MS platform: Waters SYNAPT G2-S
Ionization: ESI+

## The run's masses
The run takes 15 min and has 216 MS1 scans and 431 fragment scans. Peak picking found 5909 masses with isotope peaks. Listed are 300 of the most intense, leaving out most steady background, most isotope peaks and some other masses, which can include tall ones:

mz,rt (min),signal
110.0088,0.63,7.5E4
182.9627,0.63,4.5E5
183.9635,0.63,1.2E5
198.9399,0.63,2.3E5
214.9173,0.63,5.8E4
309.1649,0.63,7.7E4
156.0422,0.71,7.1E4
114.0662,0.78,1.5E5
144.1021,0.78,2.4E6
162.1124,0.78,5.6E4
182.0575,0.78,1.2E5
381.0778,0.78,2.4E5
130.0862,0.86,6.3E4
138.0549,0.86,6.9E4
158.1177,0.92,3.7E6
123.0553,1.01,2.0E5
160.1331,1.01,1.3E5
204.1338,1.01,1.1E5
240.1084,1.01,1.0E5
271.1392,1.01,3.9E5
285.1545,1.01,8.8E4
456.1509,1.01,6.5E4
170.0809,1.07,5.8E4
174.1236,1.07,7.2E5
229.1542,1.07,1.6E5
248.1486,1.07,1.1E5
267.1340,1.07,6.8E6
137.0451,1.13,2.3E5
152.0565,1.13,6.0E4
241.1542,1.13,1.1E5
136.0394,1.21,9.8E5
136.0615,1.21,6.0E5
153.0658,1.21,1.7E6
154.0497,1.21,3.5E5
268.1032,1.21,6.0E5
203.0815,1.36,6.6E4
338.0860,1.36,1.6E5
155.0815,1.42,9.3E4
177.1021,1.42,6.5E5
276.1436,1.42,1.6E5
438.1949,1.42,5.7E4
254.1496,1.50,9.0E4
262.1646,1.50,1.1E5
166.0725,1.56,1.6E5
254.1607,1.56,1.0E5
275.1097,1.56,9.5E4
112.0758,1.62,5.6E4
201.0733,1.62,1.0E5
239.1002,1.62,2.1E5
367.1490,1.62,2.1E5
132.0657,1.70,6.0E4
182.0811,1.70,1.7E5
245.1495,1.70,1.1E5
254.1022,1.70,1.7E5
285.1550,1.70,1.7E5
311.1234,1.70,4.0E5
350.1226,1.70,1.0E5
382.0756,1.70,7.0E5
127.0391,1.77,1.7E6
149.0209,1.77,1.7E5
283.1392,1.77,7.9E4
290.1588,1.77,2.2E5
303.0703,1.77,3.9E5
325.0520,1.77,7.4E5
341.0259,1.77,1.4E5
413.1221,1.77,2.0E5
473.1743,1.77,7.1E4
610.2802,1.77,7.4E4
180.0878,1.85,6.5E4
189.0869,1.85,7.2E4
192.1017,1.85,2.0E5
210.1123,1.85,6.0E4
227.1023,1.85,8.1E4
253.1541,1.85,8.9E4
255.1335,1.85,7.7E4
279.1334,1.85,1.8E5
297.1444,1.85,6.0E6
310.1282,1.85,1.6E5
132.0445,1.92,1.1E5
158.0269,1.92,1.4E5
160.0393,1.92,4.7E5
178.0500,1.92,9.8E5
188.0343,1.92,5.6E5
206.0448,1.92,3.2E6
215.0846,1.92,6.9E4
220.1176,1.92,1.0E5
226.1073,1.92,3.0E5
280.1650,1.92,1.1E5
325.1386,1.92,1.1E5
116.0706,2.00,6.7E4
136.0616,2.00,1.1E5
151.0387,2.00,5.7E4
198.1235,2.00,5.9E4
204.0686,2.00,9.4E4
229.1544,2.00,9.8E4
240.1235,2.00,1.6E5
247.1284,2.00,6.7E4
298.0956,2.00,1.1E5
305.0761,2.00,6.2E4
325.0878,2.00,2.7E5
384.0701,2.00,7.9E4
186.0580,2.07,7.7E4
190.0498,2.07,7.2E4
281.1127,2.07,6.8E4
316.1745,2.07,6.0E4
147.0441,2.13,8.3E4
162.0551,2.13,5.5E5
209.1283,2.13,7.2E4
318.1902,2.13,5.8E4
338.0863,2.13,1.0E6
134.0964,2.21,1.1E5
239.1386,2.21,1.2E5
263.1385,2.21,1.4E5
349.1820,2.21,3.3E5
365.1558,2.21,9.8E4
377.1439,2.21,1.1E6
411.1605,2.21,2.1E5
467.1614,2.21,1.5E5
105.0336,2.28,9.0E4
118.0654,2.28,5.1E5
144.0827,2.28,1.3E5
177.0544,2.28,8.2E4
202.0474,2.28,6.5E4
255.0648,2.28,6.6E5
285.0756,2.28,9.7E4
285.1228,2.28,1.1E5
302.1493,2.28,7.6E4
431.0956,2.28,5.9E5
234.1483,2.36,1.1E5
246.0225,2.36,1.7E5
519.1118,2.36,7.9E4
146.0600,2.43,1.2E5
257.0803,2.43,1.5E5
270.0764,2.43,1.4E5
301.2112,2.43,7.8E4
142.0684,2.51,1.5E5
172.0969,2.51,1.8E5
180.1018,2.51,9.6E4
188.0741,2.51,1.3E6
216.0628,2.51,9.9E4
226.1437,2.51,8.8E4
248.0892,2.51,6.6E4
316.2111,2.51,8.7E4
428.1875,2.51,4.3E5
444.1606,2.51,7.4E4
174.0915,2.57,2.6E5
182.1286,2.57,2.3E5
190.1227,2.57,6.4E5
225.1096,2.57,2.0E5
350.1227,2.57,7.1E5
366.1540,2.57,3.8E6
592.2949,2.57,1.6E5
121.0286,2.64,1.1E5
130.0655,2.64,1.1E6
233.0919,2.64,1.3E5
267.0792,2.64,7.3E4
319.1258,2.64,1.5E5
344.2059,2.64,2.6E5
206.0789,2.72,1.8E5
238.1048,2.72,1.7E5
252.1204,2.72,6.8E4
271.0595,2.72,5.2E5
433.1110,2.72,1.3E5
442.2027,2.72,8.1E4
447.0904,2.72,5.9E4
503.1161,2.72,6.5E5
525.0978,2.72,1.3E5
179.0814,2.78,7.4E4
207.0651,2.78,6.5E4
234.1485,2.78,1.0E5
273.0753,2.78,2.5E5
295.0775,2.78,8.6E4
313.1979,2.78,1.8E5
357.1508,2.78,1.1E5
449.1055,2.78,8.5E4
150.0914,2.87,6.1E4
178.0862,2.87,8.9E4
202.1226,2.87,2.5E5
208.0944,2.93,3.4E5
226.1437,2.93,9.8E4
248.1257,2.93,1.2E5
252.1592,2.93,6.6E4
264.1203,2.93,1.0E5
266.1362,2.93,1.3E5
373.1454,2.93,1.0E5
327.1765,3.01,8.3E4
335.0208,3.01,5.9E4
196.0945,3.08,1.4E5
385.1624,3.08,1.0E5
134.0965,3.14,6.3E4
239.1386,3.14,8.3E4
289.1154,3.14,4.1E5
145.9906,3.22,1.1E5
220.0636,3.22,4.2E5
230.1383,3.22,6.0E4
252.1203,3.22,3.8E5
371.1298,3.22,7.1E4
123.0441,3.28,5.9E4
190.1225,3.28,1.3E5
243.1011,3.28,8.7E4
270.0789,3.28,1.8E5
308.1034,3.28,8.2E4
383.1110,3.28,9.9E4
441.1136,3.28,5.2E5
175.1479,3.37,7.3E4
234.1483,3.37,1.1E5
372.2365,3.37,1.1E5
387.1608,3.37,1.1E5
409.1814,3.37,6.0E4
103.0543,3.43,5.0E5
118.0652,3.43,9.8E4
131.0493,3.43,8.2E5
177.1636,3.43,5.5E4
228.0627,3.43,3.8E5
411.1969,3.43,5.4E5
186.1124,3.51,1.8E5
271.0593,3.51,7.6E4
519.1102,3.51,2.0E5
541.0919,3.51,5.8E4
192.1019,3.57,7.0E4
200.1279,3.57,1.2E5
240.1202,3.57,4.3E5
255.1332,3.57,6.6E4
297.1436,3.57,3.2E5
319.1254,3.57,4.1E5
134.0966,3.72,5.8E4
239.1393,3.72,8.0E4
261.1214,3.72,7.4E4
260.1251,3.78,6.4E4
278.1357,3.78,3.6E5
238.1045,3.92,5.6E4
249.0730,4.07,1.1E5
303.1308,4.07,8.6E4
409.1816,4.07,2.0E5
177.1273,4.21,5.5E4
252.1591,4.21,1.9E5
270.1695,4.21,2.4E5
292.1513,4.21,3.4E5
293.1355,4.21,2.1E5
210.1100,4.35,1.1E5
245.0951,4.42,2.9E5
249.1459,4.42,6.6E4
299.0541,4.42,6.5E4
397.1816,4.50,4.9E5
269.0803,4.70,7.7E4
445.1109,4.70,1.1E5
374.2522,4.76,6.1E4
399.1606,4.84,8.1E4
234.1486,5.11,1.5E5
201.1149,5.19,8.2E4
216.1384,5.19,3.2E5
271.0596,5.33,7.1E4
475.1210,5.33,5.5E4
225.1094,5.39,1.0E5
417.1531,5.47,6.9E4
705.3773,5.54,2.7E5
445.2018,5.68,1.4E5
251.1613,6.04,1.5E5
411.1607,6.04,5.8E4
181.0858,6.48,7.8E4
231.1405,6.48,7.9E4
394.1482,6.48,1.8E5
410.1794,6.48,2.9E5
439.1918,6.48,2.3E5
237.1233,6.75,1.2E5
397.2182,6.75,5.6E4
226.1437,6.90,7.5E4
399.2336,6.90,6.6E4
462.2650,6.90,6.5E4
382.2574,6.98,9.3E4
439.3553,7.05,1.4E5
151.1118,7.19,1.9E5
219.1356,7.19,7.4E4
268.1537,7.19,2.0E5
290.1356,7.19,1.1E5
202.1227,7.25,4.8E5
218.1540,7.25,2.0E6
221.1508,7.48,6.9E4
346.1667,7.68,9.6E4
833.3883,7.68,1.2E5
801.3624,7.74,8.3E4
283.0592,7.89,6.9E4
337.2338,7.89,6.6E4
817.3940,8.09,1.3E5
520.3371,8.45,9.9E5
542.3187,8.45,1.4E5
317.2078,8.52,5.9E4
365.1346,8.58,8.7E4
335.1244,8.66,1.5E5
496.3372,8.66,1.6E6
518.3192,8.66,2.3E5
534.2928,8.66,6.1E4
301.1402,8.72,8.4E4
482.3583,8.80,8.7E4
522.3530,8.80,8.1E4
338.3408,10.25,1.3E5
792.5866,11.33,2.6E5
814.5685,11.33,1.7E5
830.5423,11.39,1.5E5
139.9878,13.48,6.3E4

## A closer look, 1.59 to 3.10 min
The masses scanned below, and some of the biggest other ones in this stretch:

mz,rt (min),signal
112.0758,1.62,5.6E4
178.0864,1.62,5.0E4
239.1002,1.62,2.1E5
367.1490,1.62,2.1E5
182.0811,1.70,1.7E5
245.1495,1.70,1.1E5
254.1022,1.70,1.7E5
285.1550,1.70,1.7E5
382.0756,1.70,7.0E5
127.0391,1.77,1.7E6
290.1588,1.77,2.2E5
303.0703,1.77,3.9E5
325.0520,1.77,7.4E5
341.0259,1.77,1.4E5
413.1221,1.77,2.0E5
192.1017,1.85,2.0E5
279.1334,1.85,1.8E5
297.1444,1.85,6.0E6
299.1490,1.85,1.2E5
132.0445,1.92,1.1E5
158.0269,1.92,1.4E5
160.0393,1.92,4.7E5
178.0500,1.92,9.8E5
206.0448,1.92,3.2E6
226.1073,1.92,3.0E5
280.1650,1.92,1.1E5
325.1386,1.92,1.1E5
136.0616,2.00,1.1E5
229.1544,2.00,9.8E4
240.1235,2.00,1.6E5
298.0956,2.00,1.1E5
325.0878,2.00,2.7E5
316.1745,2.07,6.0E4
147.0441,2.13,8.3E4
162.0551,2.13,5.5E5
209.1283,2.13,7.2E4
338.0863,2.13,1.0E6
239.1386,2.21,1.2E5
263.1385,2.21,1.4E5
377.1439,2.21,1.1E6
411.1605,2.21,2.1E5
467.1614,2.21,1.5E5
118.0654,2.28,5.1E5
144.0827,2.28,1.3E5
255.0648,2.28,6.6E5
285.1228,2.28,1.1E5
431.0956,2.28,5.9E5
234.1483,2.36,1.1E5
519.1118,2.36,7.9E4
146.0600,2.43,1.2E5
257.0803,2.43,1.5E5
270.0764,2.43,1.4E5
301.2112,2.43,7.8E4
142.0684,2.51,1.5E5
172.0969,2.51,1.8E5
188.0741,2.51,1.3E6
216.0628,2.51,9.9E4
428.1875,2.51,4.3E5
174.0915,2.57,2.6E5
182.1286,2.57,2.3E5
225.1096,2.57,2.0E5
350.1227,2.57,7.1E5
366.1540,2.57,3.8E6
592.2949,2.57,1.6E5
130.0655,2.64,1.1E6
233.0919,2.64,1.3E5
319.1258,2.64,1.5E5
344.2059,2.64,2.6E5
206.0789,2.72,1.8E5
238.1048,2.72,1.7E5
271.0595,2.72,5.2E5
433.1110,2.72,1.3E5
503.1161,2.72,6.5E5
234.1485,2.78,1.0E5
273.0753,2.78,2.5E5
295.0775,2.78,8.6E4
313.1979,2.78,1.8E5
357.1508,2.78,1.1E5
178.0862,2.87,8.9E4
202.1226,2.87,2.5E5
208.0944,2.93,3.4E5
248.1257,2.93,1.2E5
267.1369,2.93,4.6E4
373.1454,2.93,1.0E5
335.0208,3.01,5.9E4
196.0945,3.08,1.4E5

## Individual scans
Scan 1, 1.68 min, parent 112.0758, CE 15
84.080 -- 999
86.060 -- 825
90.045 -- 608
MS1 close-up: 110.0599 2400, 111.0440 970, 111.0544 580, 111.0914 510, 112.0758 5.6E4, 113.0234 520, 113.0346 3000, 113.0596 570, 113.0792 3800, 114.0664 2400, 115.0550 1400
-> The ion is C6H10NO+. Confidence 0.97.
Peaks:
- 86.060 C4H8NO+ (C2H2 lost)
- 84.080 C5H10N+ (CO lost)

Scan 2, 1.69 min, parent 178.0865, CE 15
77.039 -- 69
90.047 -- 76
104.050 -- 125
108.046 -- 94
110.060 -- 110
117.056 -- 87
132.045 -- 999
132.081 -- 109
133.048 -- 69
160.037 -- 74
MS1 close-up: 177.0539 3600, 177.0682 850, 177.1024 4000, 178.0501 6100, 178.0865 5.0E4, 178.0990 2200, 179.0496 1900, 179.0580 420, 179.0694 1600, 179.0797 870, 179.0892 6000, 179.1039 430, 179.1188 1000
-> Likely formula C10H11NO2 ([M+H]+, ion C10H12NO2+). Confidence 0.84.
Structure candidates for C10H11NO2 [M+H]+, most likely first:
- 0.12 5-Hydroxytryptophol, OCCc1c[nH]c2ccc(O)cc12
- 0.88 something else
Peaks:
- 132.081 C9H10N+ (CH2O2 lost)
- 132.045 C8H6NO+ (C2H6O lost)
- 110.060 C6H8NO+ (C4H4O lost)
- 104.050 C7H6N+ (C3H6O2 lost)
- 77.039 C6H5+

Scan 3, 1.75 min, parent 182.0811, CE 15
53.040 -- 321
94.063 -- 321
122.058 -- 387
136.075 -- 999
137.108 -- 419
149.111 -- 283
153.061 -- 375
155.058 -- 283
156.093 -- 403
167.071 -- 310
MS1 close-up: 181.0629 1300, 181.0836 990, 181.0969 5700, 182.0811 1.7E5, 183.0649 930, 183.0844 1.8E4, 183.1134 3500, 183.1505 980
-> Tentative composition C9H12NO3+. Much of the strong signal is not assigned to this ion.

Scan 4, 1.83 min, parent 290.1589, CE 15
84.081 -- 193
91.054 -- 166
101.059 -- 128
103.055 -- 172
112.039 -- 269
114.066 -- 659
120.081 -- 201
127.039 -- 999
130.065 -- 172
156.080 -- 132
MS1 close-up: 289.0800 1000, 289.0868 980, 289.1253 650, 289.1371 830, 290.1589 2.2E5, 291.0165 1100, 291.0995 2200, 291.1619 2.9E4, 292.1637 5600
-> Fragments with one fitting formula: 130.065 C9H8N+, 120.081 C8H10N+, 103.055 C8H7+, 84.081 C5H10N+. Commonly read as 130.065 (indole methylene), 120.081 (phenylalanine immonium), 84.081 (lysine or pipecolate immonium), though other structures fit.

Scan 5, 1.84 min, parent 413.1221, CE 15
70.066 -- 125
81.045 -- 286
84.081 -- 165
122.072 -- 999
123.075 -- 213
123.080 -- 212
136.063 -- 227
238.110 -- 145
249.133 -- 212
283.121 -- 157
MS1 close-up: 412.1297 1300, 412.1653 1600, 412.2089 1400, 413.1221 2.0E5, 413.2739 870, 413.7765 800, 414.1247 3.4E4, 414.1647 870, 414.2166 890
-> Fragments with one fitting formula: 84.081 C5H10N+, 81.045 C4H5N2+, 70.066 C4H8N+. Commonly read as 84.081 (lysine or pipecolate immonium), though other structures fit.

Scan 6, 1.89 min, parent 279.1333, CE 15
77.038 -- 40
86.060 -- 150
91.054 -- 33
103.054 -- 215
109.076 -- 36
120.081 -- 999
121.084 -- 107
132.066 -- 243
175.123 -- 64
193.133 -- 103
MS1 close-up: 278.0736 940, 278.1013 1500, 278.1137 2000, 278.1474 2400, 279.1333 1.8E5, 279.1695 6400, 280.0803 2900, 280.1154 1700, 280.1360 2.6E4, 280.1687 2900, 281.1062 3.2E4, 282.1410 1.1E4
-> Likely formula C14H18N2O4 ([M+H]+, ion C14H19N2O4+). Confidence 0.95. Class: Carboxylic acids and derivatives.
Peaks:
- 193.133 C11H17N2O+ (C3H2O3 lost)
- 175.123 C11H15N2+
- 132.066 C5H10NO3+
- 120.081 C8H10N+
- 103.054 C8H7+
- 86.060 C4H8NO+

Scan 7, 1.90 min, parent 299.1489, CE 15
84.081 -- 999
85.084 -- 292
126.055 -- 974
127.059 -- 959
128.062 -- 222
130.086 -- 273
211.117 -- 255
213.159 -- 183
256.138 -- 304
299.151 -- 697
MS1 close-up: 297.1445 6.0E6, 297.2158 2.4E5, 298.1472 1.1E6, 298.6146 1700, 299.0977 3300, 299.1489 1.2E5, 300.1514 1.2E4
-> Fragments with one fitting formula: 84.081 C5H10N+. Commonly read as 84.081 (lysine or pipecolate immonium), though other structures fit.

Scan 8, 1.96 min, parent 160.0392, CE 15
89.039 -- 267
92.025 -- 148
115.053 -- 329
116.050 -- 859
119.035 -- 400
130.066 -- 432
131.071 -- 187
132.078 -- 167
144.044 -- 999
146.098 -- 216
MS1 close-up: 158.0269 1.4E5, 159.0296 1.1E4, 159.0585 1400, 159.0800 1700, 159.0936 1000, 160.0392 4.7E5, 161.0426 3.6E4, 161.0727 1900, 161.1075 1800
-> Tentative composition C9H6NO2+.

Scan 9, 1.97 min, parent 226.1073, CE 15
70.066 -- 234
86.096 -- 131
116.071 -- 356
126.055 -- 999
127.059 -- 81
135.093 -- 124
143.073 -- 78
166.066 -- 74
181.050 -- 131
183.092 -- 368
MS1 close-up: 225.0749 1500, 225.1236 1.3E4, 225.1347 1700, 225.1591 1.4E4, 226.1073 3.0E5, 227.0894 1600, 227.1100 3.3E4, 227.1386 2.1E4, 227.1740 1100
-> Tentative composition C11H16NO4+. Confidence 0.57.
Peaks:
- 181.050 C9H9O4+ (C2H7N lost)
- 126.055 C6H8NO2+
- 116.071 C5H10NO2+
- 86.096 C5H12N+
- 70.066 C4H8N+

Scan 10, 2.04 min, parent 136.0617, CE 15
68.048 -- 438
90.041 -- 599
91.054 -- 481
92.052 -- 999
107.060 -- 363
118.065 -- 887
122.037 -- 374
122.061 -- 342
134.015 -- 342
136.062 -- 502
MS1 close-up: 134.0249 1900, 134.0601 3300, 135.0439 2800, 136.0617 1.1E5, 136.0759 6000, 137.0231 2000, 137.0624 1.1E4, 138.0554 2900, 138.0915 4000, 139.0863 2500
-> Tentative composition C5H6N5+. A better scan would help confirm this. Much of the strong signal is not assigned to this ion.

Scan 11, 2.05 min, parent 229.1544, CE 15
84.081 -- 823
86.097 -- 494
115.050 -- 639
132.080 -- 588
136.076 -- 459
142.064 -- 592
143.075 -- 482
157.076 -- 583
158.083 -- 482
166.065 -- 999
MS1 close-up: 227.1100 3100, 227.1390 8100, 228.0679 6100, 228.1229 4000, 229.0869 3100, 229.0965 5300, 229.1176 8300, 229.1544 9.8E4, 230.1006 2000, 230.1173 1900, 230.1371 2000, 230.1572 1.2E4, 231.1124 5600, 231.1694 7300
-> Fragments with one fitting formula: 86.097 C5H12N+, 84.081 C5H10N+. Commonly read as 86.097 (leucine or isoleucine immonium), 84.081 (lysine or pipecolate immonium), though other structures fit.

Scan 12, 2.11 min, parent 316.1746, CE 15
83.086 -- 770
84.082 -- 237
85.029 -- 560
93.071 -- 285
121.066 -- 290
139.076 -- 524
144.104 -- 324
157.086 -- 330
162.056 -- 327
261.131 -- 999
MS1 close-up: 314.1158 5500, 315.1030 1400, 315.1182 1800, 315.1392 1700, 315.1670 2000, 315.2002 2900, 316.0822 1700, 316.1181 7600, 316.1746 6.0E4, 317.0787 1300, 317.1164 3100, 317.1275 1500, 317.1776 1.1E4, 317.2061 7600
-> acylcarnitine; CAR 8:2;O2; C15H25NO6; [M+H]+. The places of the oxygens and of any double bond are not determined.
Peaks:
- 261.131 C12H21O6+ (C3H5N lost)
- 162.056 C9H8NO2+
- 157.086 C8H13O3+
- 139.076 C8H11O2+
- 121.066 C8H9O+
- 93.071 C7H9+
- 85.029 C4H5O2+
- 84.082 C5H10N+
- 83.086 C6H11+

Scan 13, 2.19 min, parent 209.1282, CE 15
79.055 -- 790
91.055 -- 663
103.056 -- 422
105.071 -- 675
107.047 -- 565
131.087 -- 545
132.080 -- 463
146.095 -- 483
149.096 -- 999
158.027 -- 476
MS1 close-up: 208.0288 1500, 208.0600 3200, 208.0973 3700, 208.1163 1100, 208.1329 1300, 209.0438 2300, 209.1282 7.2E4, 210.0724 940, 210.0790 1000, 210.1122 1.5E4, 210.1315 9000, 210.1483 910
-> Tentative composition C11H17N2O2+. A better scan would help confirm this. Confidence 0.81.
Peaks:
- 149.096 C10H13O+ (CH4N2O lost)
- 146.095 C10H12N+ (CH5NO2 lost)
- 132.080 C9H10N+ (C2H7NO2 lost)
- 131.087 C10H11+ (CH6N2O2 lost)
- 105.071 C8H9+
- 91.055 C7H7+
- 79.055 C6H7+

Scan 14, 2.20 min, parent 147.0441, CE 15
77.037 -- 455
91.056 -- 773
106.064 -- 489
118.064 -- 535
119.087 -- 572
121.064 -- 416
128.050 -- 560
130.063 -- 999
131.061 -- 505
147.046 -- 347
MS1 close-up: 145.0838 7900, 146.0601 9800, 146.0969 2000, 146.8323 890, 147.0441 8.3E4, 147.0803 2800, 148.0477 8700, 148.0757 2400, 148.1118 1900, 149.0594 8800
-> No confident match or formula.

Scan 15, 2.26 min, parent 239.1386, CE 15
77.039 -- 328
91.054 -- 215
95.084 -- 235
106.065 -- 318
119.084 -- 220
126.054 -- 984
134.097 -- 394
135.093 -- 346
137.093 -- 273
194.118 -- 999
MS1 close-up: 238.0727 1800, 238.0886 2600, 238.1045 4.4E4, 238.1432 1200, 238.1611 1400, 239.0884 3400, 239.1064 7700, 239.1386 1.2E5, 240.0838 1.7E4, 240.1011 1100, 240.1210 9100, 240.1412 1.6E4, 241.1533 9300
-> Likely formula C12H18N2O3 ([M+H]+, ion C12H19N2O3+). Confidence 0.90. Class: Carboxylic acids and derivatives. A better scan would help confirm this.
Structure candidates for C12H18N2O3 [M+H]+, most likely first:
- 0.19 CC(=O)NC(CCCCn1cccc1)C(=O)O (in silico)
- 0.81 something else
Peaks:
- 194.118 C11H16NO2+ (CH3NO lost)
- 137.093 C4H13N2O3+
- 135.093 C8H11N2+
- 134.097 C9H12N+
- 126.054 C6H8NO2+
- 119.084 C9H11+
- 106.065 C7H8N+
- 95.084 C7H11+
- 91.054 C7H7+
- 77.039 C6H5+

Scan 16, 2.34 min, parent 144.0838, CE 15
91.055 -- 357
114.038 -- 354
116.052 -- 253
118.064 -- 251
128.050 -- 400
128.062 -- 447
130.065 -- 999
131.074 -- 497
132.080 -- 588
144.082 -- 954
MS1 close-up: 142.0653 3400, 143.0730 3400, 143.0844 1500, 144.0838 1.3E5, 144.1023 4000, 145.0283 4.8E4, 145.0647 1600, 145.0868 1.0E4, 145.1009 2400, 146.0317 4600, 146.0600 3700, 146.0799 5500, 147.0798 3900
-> Losses from the precursor: C2H4 to 116.052.

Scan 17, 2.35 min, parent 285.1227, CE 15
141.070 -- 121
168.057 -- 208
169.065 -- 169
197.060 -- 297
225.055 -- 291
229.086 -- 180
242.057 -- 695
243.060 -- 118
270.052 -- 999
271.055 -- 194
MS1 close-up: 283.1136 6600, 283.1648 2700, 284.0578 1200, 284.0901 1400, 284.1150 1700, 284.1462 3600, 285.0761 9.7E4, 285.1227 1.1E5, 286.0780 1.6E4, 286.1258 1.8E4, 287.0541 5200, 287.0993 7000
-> Tentative composition C16H17N2O3+. This spectrum alone may not be enough to confirm it. The spectrum may be mixed.

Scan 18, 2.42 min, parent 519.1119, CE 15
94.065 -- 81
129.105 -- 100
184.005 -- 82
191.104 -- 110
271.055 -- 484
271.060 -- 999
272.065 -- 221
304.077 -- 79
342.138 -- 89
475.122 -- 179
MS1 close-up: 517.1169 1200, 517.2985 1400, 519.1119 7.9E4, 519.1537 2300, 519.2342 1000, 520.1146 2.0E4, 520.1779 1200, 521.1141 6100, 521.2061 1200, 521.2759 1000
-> [M+H]+ of C24H22O13; probably O=C(O)CC(=O)OCC1OC(Oc2cc(O)c3c(=O)cc(-c4ccc(O)cc4)oc3c2)C(O)C(O)C1O or a near isomer. A better scan would help confirm this. Confidence 0.78.
Peaks:
- 475.122 C23H23O11+ (CO2 lost)
- 271.060 C15H11O5+

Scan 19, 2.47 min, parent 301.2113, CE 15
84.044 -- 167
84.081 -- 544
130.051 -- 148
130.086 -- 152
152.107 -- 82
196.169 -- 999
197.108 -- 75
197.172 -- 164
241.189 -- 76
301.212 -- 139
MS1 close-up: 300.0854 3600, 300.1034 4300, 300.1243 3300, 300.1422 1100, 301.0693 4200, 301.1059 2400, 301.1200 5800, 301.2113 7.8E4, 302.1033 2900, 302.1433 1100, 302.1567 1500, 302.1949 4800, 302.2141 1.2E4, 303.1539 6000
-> Likely formula C15H28N2O4 ([M+H]+, ion C15H29N2O4+). A better scan would help confirm this. Confidence 0.91.
Structure candidates for C15H28N2O4 [M+H]+, most likely first:
- 0.15 CCCCCCC(=O)NCCCCC(NC(C)=O)C(=O)O (in silico)
- 0.85 something else
Peaks:
- 301.212 C15H29N2O4+ (precursor)
- 241.189 C13H25N2O2+ (C2H4O2 lost)
- 196.169 C12H22NO+
- 152.107 C9H14NO+
- 130.086 C6H12NO2+
- 130.051 C5H8NO3+
- 84.081 C5H10N+
- 84.044 C4H6NO+

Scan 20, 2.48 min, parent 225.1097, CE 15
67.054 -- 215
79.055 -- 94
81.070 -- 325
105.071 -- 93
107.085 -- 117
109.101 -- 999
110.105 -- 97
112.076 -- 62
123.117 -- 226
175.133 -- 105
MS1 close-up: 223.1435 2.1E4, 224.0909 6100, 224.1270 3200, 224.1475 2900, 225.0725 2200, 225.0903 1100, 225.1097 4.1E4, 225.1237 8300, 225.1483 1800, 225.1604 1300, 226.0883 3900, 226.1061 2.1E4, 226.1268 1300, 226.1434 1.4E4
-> Tentative composition C10H18NaO4+. This spectrum alone may not be enough to confirm it. Confidence 0.67.
Peaks:
- 123.117 C9H15+
- 109.101 C8H13+
- 107.085 C8H11+
- 105.071 C8H9+
- 81.070 C6H9+
- 79.055 C6H7+
- 67.054 C5H7+

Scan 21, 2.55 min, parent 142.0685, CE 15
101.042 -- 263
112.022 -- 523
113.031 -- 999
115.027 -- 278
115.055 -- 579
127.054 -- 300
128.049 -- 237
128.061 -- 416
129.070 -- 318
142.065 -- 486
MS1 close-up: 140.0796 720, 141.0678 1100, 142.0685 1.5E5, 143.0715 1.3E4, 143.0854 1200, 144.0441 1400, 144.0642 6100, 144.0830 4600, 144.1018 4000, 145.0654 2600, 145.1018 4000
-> Tentative composition C7H12NS+.

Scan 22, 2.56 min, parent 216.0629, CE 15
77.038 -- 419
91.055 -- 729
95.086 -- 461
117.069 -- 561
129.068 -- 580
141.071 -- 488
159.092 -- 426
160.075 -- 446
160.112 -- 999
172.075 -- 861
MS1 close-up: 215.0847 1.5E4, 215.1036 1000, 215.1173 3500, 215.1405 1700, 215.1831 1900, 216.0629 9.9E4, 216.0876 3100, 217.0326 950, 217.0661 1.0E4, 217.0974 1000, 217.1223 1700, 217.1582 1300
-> Fragments with one fitting formula: 91.055 C7H7+. Commonly read as 91.055 (benzyl or tropylium), though other structures fit.

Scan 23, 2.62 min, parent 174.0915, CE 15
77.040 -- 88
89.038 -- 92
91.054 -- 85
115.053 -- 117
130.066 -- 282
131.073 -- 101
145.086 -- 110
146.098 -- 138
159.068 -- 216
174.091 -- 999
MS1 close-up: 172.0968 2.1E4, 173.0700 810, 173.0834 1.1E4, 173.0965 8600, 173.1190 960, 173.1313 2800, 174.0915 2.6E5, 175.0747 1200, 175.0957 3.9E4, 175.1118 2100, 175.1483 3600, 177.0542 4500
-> The ion is C11H12NO+. Confidence 0.91.
Peaks:
- 174.091 C11H12NO+ (precursor)
- 130.066 C9H8N+ (C2H4O lost)
- 91.054 C7H7+ (C4H5NO lost)
- 89.038 C7H5+ (C4H7NO lost)
- 77.040 C6H5+ (C5H7NO lost)

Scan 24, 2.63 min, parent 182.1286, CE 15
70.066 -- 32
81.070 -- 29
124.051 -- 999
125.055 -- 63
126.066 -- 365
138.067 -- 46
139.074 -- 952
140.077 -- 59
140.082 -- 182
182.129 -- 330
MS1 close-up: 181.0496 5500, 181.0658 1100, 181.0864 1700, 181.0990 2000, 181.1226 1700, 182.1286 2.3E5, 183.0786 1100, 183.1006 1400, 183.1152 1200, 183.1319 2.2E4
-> Likely formula C9H15N3O ([M+H]+, ion C9H16N3O+). Confidence 0.97.
Peaks:
- 182.129 C9H16N3O+ (precursor)
- 140.082 C6H10N3O+ (C3H6 lost)
- 138.067 C6H8N3O+ (C3H8 lost)
- 126.066 C5H8N3O+ (C4H8 lost)
- 124.051 C5H6N3O+ (C4H10 lost)

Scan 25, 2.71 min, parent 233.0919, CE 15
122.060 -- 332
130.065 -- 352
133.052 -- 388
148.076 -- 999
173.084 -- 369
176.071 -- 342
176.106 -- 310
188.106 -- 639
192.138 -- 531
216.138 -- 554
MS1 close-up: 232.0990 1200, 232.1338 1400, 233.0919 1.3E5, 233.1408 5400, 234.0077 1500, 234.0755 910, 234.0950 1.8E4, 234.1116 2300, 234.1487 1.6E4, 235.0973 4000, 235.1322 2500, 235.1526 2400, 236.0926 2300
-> Fragments with one fitting formula: 130.065 C9H8N+. Commonly read as 130.065 (indole methylene), though other structures fit.

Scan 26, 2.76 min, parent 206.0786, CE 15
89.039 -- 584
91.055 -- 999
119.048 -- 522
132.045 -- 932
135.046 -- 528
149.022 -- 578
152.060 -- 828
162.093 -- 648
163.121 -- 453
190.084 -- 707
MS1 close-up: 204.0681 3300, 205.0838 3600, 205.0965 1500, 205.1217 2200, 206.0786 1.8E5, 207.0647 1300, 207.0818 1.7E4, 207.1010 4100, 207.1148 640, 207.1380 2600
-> Fragments with one fitting formula: 91.055 C7H7+. Commonly read as 91.055 (benzyl or tropylium), though other structures fit.

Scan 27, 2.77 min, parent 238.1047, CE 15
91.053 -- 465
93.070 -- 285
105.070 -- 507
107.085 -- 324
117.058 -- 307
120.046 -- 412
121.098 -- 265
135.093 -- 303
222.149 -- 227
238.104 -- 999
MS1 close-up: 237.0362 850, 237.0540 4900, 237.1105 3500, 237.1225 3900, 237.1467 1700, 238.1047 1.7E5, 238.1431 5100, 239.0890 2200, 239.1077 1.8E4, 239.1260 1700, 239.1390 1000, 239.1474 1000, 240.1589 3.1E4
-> Fragments with one fitting formula: 93.070 C7H9+.

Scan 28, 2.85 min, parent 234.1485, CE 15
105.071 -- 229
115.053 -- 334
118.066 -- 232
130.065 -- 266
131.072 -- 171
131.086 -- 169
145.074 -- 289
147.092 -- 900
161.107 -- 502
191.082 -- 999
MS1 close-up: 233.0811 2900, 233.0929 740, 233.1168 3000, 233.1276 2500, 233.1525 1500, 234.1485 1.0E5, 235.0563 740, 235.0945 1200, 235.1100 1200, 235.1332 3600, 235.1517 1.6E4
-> Tentative composition C14H20NO2+. Much of the strong signal is not assigned to this ion.

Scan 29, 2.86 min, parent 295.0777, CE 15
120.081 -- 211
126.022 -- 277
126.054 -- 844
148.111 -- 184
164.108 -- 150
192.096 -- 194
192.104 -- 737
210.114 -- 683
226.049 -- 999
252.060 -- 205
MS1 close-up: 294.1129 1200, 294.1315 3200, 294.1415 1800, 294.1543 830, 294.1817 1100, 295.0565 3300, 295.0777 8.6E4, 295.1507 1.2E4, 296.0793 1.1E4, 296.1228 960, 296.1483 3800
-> Fragments with one fitting formula: 120.081 C8H10N+. Commonly read as 120.081 (phenylalanine immonium), though other structures fit.

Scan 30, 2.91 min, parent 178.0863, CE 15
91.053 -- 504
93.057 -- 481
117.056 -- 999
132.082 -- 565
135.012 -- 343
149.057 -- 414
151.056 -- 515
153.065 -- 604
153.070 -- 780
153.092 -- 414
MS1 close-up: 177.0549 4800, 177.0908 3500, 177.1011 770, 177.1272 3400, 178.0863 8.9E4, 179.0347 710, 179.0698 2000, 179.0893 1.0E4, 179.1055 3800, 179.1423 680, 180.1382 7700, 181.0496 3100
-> Tentative composition C10H12NO2+. Much of the strong signal is not assigned to this ion.

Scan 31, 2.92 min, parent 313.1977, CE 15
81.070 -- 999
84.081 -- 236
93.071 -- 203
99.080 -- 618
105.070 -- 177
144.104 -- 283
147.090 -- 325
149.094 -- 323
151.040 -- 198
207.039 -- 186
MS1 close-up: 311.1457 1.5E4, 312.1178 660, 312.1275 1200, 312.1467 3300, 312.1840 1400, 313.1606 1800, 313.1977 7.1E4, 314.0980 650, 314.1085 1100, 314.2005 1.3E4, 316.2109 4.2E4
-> Fragments with one fitting formula: 93.071 C7H9+, 84.081 C5H10N+, 81.070 C6H9+. Commonly read as 84.081 (lysine or pipecolate immonium), though other structures fit.

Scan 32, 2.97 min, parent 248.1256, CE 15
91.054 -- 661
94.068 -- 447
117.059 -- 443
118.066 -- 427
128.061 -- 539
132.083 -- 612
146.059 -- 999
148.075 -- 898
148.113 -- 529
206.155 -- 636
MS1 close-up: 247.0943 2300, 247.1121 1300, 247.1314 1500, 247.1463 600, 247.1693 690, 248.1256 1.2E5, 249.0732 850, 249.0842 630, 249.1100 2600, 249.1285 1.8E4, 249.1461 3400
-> The ion is C12H19NNaO3+. This ion alone may not settle the call. Confidence 0.98.
Peaks:
- 148.113 C10H14N+
- 118.066 C8H8N+
- 91.054 C7H7+

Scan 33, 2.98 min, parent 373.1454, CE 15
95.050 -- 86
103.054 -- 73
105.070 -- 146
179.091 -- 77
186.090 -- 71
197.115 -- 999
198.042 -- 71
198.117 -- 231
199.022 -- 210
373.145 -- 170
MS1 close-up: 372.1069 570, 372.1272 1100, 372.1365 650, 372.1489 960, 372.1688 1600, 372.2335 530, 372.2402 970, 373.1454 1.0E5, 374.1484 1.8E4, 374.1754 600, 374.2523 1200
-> Losses from the precursor: C6H8O6 to 197.115.

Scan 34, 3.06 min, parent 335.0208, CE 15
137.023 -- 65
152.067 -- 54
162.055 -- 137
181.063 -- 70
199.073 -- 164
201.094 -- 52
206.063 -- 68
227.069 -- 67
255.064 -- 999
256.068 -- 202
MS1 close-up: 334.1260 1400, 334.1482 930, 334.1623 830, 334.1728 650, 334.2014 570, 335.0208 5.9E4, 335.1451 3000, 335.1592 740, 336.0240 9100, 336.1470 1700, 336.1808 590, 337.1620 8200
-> Likely formula C15H10O7S ([M+H]+, ion C15H11O7S+). Confidence 0.91. Class: Isoflavonoids. A better scan would help confirm this.
Structure candidates for C15H10O7S [M+H]+, most likely first:
- 0.17 [3-(4-hydroxyphenyl)-4-oxochromen-7-yl] hydrogen sulfate, O=c1c(-c2ccc(O)cc2)coc2cc(OS(=O)(=O)O)ccc12
- 0.11 Daidzein 4'-sulfate, O=c1c(-c2ccc(OS(=O)(=O)O)cc2)coc2cc(O)ccc12
- 0.72 something else
Peaks:
- 255.064 C15H11O4+ (SO3 lost)
- 227.069 C14H11O3+
- 137.023 C7H5O3+

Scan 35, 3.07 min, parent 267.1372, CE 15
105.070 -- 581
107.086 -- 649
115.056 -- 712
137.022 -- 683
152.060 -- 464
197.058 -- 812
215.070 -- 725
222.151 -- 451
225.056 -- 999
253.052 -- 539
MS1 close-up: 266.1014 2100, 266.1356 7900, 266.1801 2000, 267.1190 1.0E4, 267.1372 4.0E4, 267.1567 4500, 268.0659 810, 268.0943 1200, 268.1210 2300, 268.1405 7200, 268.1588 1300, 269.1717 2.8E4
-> Tentative composition C18H19O2+. A better scan would help confirm this. Much of the strong signal is not assigned to this ion.

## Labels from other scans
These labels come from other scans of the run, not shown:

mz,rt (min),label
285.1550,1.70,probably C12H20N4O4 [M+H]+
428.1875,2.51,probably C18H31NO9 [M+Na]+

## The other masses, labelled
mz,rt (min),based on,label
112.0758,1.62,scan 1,C6H10NO+
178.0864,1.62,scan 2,probably C10H11NO2 [M+H]+
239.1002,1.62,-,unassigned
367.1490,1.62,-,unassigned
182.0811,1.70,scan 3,tentatively C9H12NO3+ (the spectrum may be mixed)
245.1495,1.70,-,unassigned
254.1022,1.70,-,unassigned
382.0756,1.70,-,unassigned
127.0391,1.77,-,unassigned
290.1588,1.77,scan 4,unassigned
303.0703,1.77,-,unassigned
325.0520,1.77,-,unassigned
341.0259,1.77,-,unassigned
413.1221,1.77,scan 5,unassigned
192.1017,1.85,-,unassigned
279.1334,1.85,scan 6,probably C14H18N2O4 [M+H]+
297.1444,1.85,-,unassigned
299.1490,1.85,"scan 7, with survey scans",probably an isotope peak of 297.1444
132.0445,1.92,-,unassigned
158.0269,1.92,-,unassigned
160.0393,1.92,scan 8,tentatively C9H6NO2+
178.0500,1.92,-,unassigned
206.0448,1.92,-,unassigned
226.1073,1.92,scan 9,tentatively C11H16NO4+
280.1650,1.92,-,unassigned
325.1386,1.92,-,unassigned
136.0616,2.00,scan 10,tentatively C5H6N5+ (the spectrum may be mixed)
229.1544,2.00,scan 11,unassigned
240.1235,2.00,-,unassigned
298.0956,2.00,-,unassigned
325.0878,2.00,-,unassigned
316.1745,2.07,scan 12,"CAR 8:2;O2, C15H25NO6 [M+H]+"
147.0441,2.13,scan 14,unassigned
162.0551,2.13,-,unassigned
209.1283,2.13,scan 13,tentatively C11H17N2O2+
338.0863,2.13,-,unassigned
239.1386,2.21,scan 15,probably C12H18N2O3 [M+H]+
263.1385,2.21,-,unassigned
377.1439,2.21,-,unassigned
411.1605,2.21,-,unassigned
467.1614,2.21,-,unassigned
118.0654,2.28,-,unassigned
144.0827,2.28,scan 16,unassigned
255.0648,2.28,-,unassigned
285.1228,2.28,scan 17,tentatively C16H17N2O3+ (the spectrum may be mixed)
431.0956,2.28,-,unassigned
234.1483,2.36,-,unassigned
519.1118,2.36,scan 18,"likely O=C(O)CC(=O)OCC1OC(Oc2cc(O)c3c(=O)cc(-c4ccc(O)cc4)oc3c2)C(O)C(O)C1O or an isomer, C24H22O13 [M+H]+"
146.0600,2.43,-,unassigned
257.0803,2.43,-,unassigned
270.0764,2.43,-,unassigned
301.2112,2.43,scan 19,probably C15H28N2O4 [M+H]+
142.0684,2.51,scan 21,tentatively C7H12NS+
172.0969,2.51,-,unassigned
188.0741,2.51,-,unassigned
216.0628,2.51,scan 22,unassigned
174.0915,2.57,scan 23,C11H12NO+
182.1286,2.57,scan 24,probably C9H15N3O [M+H]+
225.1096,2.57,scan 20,tentatively C10H18NaO4+
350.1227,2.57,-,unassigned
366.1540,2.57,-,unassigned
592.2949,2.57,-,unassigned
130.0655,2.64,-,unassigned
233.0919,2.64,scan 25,unassigned
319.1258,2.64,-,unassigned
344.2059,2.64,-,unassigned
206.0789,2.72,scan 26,unassigned
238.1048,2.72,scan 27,unassigned
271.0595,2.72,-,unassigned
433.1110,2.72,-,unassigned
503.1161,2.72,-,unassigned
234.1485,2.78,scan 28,tentatively C14H20NO2+ (the spectrum may be mixed)
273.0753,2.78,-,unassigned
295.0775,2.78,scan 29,unassigned
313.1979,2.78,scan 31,unassigned
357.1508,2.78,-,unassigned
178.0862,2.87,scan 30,tentatively C10H12NO2+ (the spectrum may be mixed)
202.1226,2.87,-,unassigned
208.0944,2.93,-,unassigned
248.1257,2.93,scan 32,probably C12H19NNaO3+
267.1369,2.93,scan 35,tentatively C18H19O2+ (the spectrum may be mixed)
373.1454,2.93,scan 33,unassigned
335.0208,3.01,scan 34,probably C15H10O7S [M+H]+
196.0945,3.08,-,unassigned